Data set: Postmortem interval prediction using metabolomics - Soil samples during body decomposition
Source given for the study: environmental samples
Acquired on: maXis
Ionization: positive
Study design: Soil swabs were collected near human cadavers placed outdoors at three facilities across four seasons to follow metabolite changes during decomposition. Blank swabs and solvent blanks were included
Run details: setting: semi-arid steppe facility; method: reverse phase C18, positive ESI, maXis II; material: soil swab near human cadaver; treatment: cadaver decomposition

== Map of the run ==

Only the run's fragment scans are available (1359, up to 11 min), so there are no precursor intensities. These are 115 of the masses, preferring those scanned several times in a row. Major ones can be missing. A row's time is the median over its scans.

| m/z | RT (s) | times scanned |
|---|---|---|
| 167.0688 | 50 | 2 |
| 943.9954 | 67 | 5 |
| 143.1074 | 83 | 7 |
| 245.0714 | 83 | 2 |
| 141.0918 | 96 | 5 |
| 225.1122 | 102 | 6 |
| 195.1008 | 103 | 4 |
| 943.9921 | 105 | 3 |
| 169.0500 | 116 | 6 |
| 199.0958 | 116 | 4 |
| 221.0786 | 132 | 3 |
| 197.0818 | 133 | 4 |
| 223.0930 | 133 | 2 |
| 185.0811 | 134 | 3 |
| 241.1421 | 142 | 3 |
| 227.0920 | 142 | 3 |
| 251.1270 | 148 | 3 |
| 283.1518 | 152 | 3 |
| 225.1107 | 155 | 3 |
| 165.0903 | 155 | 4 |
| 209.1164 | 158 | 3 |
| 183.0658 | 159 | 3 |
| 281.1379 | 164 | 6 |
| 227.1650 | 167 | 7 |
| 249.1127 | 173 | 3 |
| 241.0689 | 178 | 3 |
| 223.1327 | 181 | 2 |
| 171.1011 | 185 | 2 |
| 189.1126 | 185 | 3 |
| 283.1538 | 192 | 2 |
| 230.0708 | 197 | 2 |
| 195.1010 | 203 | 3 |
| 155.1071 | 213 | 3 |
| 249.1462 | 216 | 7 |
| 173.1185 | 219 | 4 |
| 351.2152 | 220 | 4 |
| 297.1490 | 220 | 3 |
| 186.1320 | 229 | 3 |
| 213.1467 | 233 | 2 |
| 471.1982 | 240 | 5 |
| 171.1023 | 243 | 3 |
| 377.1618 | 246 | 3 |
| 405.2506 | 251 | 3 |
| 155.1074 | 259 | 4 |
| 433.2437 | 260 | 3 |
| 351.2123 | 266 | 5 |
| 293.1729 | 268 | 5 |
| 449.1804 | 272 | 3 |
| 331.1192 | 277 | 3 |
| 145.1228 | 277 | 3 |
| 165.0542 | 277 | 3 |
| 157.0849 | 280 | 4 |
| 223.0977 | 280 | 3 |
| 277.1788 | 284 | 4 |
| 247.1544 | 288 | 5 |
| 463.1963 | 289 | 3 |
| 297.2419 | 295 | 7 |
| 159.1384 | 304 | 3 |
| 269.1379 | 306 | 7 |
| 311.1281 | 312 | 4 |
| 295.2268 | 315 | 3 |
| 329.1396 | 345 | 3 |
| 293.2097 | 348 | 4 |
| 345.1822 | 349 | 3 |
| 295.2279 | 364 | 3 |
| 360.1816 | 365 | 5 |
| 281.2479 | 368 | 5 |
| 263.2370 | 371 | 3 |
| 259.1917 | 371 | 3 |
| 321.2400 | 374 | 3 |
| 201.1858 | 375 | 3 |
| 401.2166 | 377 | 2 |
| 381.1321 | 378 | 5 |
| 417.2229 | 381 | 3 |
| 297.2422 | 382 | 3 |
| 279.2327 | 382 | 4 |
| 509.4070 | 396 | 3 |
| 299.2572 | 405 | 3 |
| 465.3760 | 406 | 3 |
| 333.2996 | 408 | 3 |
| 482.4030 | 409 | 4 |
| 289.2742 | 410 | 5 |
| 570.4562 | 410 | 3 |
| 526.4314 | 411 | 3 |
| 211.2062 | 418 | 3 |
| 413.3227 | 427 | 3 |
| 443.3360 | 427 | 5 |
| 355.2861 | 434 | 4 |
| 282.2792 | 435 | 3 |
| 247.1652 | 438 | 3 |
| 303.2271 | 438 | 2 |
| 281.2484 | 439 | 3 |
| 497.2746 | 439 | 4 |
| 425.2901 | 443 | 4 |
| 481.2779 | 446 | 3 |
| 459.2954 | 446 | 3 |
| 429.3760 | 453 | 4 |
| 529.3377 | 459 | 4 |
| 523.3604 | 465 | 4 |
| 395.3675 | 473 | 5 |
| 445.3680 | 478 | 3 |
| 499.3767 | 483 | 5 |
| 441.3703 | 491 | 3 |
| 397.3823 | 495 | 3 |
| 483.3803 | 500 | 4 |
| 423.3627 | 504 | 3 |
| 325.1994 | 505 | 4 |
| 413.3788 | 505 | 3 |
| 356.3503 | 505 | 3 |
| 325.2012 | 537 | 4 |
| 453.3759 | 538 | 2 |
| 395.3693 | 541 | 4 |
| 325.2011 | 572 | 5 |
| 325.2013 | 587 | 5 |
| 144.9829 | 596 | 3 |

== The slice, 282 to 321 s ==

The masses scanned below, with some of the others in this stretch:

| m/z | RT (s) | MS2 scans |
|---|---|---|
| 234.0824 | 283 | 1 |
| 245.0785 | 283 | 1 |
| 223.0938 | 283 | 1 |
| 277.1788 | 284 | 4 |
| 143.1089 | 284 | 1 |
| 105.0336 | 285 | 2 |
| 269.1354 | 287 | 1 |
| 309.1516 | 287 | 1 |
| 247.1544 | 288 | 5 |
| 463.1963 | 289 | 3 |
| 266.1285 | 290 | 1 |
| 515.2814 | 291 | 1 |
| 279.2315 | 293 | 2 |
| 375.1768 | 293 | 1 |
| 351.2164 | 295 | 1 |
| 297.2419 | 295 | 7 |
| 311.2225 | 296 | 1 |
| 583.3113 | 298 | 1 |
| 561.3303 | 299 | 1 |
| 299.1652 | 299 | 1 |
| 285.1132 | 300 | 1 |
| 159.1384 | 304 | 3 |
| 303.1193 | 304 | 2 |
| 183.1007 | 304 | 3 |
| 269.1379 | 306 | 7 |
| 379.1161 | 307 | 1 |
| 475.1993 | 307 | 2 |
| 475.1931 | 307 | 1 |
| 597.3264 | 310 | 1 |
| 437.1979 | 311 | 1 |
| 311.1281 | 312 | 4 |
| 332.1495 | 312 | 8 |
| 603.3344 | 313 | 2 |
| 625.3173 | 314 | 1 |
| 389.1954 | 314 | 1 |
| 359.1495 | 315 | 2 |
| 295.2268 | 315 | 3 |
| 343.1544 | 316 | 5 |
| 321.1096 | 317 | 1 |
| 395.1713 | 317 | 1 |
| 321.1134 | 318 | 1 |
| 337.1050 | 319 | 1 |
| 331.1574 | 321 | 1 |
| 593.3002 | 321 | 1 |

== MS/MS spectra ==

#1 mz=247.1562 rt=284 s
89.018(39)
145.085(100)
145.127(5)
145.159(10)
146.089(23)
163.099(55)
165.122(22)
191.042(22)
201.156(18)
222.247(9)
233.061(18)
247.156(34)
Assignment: Best ion formula, uncertain: C12H23O5+. A better scan would help confirm this.

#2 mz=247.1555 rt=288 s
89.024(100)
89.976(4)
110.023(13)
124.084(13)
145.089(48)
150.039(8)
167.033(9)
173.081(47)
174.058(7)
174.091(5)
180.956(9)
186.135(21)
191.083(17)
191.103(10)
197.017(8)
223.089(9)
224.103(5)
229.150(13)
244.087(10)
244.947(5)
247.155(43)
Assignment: Ion C12H23O5+, likely [M+H]+ of C12H22O5; structure open. A better scan would help confirm this.
Peaks:
- 89.024 C3H5O3+
- 173.081 C8H13O4+
- 247.155 precursor
Chance of each structure for C12H22O5 [M+H]+:
- dibutyl (s)-malate, CCCCOC(=O)CC(O)C(=O)OCCCC: 0.15
- butyl 2-(2-butoxy-2-oxoethoxy)acetate, CCCCOC(=O)COCC(=O)OCCCC: 0.05
- other: 0.80

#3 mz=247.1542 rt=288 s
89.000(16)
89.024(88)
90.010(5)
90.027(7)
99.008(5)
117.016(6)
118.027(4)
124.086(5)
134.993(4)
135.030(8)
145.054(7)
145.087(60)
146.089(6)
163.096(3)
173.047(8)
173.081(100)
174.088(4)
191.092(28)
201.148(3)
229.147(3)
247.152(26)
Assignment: [M+H]+ of C12H22O5, probably dibutyl (s)-malate, CCCCOC(=O)CC(O)C(=O)OCCCC.
Peaks:
- 89.024 C3H5O3+
- 99.008 C4H3O3+
- 135.030 C4H7O5+
- 145.087 C7H13O3+
- 173.081 C8H13O4+
- 191.092 C8H15O5+
- 247.152 precursor
Chance of each structure for C12H22O5 [M+H]+:
- dibutyl (s)-malate, CCCCOC(=O)CC(O)C(=O)OCCCC: 0.72
- other: 0.28

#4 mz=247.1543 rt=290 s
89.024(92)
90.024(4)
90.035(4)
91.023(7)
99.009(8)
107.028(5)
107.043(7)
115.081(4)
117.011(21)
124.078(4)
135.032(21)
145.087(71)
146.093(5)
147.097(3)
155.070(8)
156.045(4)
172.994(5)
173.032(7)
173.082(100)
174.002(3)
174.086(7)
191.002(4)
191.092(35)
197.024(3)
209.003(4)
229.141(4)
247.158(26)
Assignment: [M+H]+ of C12H22O5, probably dibutyl (s)-malate, CCCCOC(=O)CC(O)C(=O)OCCCC.
Peaks:
- 89.024 C3H5O3+
- 99.009 C4H3O3+
- 145.087 C7H13O3+
- 173.082 C8H13O4+
- 191.092 C8H15O5+
Chance of each structure for C12H22O5 [M+H]+:
- dibutyl (s)-malate, CCCCOC(=O)CC(O)C(=O)OCCCC: 0.71
- other: 0.29

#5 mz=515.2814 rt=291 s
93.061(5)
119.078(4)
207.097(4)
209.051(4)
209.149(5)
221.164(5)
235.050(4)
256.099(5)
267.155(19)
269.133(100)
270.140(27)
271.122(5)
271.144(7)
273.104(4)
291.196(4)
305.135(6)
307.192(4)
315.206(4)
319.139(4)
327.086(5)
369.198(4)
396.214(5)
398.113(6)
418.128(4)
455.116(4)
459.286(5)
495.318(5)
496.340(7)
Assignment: Comes out with scan 3, and together they fit one molecule, C12H22O5, as [M+H]+ there and [2M+Na]+ here. [2M+Na]+ of C12H22O5, probably dibutyl (s)-malate, CCCCOC(=O)CC(O)C(=O)OCCCC. This ion alone may not settle the call.
Peaks:
- 209.149 C11H22NaO2+
- 267.155 C13H24NaO4+
- 291.196 C16H28NaO3+

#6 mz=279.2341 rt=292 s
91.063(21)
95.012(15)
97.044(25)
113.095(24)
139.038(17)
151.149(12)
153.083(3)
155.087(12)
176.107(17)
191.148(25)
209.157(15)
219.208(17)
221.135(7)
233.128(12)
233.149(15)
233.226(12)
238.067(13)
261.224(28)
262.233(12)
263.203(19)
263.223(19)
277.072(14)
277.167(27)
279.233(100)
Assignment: Best ion formula, uncertain: C18H31O2+. A better scan would help confirm this.

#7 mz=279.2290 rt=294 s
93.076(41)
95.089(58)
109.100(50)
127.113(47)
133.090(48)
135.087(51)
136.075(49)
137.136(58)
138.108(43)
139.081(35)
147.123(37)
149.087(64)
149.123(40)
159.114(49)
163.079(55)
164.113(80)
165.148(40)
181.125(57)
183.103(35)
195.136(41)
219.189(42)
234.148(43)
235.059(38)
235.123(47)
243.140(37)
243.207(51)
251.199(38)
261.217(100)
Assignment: Best ion formula, uncertain: C18H31O2+. A better scan would help confirm this. Much of the strong signal is not assigned to this ion.

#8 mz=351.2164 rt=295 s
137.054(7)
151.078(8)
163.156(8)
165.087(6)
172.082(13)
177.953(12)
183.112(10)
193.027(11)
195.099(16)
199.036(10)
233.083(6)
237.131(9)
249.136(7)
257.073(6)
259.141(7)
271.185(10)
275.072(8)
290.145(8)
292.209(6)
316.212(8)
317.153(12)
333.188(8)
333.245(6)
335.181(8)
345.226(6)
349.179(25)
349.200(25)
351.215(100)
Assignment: Low-mass fragments fit 163.156 C6H19N4O+.

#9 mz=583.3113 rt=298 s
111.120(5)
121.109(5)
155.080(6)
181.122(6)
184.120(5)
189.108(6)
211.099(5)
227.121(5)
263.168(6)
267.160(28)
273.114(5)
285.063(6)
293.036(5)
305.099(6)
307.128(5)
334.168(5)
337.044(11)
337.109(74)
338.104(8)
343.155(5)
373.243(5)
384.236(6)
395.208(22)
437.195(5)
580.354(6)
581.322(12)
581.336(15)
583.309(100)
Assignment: Best ion formula, uncertain: C28H48NaO11+.
Peaks:
- 211.099 C11H15O4+
- 267.160 C15H23O4+
- 273.114 C16H17O4+
- 285.063 C12H13O8+
- 337.109 C11H22NaO10+
- 437.195 C17H34NaO11+
- 583.309 precursor

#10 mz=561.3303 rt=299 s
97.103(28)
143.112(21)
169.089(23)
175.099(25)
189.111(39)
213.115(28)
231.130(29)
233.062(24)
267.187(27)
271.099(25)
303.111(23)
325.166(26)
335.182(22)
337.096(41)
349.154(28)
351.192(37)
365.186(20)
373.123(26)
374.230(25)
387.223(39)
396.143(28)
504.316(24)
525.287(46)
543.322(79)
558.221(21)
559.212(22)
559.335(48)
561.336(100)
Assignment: Precursor loses H2O to 543.322. Low-mass fragments fit 97.103 C7H13+.

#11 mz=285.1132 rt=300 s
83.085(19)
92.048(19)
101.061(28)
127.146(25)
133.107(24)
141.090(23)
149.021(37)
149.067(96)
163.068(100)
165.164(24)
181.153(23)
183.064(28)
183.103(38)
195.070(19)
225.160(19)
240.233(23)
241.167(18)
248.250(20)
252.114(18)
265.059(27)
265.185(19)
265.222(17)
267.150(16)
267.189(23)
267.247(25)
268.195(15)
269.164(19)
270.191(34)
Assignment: Best ion formula, uncertain: C17H17O4+. A better scan would help confirm this. Much of the strong signal is not assigned to this ion.

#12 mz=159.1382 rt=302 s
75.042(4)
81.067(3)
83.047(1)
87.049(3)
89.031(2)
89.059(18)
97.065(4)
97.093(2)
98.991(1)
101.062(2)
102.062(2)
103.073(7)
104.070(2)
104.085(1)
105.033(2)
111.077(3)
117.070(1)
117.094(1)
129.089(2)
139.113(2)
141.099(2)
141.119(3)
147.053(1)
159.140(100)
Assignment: Ion C9H19O2+, likely [M+H]+ of C9H18O2; structure open.

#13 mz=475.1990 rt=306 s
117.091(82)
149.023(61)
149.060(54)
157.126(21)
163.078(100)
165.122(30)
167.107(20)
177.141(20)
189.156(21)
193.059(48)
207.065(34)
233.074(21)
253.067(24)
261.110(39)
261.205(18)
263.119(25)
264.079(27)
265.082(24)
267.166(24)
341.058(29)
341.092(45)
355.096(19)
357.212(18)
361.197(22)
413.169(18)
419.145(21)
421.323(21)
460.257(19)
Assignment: Best ion formula, uncertain: C25H31O9+. This ion alone may not settle the call. Much of the strong signal is not assigned to this ion.

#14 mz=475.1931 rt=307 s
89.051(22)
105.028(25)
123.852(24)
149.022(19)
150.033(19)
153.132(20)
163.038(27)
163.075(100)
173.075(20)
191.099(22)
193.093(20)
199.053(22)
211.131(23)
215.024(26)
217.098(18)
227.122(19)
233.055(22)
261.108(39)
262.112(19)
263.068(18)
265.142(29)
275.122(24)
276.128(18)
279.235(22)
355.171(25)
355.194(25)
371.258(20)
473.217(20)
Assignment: Best ion formula, uncertain: C25H31O9+. This ion alone may not settle the call. Much of the strong signal is not assigned to this ion.

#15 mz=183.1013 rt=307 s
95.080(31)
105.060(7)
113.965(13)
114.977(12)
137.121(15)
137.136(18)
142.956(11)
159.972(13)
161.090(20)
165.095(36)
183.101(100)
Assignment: Best ion formula, uncertain: C10H15O3+. A better scan would help confirm this. Much of the strong signal is not assigned to this ion.

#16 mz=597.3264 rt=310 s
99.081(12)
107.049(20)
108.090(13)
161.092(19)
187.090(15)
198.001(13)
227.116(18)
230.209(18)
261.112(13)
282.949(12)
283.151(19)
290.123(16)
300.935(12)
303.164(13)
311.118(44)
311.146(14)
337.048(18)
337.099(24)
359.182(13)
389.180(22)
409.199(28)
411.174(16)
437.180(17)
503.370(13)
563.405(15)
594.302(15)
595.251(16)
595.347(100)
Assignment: Best ion formula, uncertain: C29H50NaO11+. This ion alone may not settle the call.

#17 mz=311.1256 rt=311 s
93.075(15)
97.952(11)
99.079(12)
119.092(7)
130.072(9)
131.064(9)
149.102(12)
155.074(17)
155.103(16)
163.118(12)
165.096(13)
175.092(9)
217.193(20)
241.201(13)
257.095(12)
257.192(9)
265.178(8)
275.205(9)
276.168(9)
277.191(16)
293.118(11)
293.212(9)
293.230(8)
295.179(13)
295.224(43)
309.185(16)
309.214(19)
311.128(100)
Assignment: Precursor loses H2O to 293.118, 3 H2O to 257.095, C6H12O6 to 131.064.

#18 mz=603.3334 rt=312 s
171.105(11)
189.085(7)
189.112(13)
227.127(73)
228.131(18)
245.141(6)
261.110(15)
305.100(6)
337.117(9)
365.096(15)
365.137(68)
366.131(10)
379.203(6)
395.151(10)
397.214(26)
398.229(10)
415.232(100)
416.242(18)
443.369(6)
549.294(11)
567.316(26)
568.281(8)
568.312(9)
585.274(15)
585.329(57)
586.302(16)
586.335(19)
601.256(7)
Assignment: Best ion formula, uncertain: C30H51O12+.
Peaks:
- 189.112 C9H17O4+
- 227.127 C12H19O4+
- 261.110 C15H17O4+
- 305.100 C16H17O6+
- 395.151 C16H27O11+
- 415.232 C21H35O8+
- 549.294 C26H45O12+
- 567.316 C30H47O10+
- 585.329 C30H49O11+

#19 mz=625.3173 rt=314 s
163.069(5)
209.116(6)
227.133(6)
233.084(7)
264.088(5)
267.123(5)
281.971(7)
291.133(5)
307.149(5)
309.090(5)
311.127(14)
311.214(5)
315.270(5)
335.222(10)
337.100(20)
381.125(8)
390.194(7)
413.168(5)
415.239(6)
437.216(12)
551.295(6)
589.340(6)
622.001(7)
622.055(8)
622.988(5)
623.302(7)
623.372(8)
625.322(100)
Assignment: Best ion formula, uncertain: C30H50NaO12+.
Peaks:
- 315.270 C22H35O+
- 413.168 C16H29O12+
- 625.322 precursor

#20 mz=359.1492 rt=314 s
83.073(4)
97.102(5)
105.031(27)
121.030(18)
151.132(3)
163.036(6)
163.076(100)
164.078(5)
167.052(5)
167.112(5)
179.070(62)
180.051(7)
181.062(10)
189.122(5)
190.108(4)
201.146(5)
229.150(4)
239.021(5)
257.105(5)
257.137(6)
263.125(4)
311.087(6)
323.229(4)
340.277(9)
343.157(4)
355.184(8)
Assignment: Ion C20H23O6+, likely [M+H]+ of C20H22O6; structure open. A better scan would help confirm this.
Peaks:
- 97.102 C7H13+
- 121.030 C7H5O2+
- 163.076 C10H11O2+
- 179.070 C10H11O3+

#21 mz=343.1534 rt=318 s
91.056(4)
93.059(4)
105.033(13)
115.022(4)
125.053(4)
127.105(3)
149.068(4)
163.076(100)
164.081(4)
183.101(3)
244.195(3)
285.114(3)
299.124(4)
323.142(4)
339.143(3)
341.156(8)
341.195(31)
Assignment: [M+H]+ of C20H22O5; best candidate, uncertain: Di(propylene glycol) dibenzoate, CC(COCC(C)OC(=O)c1ccccc1)OC(=O)c1ccccc1.
Peaks:
- 105.033 C7H5O+
- 163.076 C10H11O2+
Chance of each structure for C20H22O5 [M+H]+:
- Di(propylene glycol) dibenzoate, CC(COCC(C)OC(=O)c1ccccc1)OC(=O)c1ccccc1: 0.60
- 2-(2-benzoyloxypropoxy)propyl benzoate, CC(COC(=O)c1ccccc1)OCC(C)OC(=O)c1ccccc1: 0.05
- other: 0.35

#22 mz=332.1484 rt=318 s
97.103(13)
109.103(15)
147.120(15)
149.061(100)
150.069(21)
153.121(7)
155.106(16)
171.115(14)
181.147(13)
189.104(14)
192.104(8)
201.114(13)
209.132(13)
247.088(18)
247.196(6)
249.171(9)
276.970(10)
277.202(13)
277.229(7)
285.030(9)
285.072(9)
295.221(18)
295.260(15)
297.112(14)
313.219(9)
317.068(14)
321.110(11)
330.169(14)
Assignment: Composition C18H22NO5+; not identified further. A better scan would help confirm this.
Peaks:
- 97.103 C7H13+
- 109.103 C8H13+
- 149.061 C9H9O2+
- 155.106 C9H15O2+
- 192.104 C11H14NO2+
- 201.114 C10H17O4+
- 209.132 C16H17+
- 297.112 C18H17O4+

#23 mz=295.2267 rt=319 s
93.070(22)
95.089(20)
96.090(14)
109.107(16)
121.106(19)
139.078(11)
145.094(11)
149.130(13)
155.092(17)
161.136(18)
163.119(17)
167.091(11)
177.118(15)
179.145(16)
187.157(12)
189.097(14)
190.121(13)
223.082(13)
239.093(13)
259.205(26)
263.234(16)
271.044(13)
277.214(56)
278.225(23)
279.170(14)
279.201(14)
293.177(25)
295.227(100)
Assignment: Composition C18H31O3+; not identified further. Much of the strong signal is not assigned to this ion.

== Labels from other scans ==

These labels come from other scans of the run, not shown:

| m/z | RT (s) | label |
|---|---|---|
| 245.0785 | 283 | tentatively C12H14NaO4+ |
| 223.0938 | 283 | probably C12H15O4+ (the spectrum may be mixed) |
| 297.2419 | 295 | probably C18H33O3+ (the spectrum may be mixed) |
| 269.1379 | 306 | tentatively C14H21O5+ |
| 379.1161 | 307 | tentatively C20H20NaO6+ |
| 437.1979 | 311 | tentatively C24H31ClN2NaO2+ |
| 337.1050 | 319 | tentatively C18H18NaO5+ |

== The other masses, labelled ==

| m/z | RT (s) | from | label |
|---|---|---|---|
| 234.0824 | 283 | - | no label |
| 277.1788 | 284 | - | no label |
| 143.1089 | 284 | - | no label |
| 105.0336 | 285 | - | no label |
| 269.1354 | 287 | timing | probably [M+Na]+ of the molecule that gives 247.1544 (likely dibutyl (s)-malate), usually a lab contaminant |
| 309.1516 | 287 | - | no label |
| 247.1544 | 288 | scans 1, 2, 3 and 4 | likely dibutyl (s)-malate, C12H22O5 [M+H]+, usually a lab contaminant |
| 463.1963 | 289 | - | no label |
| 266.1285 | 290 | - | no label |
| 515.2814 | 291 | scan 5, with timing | probably [2M+Na]+ of the molecule that gives 247.1544 (likely dibutyl (s)-malate), usually a lab contaminant |
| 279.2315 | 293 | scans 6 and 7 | tentatively C18H31O2+ |
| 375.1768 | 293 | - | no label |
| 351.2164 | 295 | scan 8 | no label |
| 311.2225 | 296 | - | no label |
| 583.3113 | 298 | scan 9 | tentatively C28H48NaO11+ |
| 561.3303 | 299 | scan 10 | no label |
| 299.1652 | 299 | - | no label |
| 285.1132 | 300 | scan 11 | tentatively C17H17O4+ (the spectrum may be mixed) |
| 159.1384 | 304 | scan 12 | probably C9H18O2 [M+H]+ |
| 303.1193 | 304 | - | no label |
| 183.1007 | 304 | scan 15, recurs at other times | tentatively C10H15O3+ (the spectrum may be mixed) (perhaps background, or a peak's tail) |
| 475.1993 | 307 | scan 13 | tentatively C25H31O9+ (the spectrum may be mixed) |
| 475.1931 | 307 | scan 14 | tentatively C25H31O9+ (the spectrum may be mixed) |
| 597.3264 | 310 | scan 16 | tentatively C29H50NaO11+ |
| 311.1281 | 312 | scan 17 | no label |
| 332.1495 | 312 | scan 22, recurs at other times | probably C18H22NO5+ (perhaps background, or a peak's tail) |
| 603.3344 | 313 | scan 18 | tentatively C30H51O12+ |
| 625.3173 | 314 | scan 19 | tentatively C30H50NaO12+ |
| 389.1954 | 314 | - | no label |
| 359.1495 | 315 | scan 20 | probably C20H22O6 [M+H]+ |
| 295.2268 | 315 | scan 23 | probably C18H31O3+ (the spectrum may be mixed) |
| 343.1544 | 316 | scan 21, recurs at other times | tentatively Di(propylene glycol) dibenzoate, C20H22O5 [M+H]+, usually a lab contaminant (perhaps background, or a peak's tail) |
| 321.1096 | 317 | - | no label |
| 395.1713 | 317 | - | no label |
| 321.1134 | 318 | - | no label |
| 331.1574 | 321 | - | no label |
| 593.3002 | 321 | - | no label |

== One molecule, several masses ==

- At 288 s, 3 masses probably come from one molecule, likely dibutyl (s)-malate (C12H22O5), usually a lab contaminant: 247.1544 [M+H]+, 269.1354 [M+Na]+ and 515.2814 [2M+Na]+.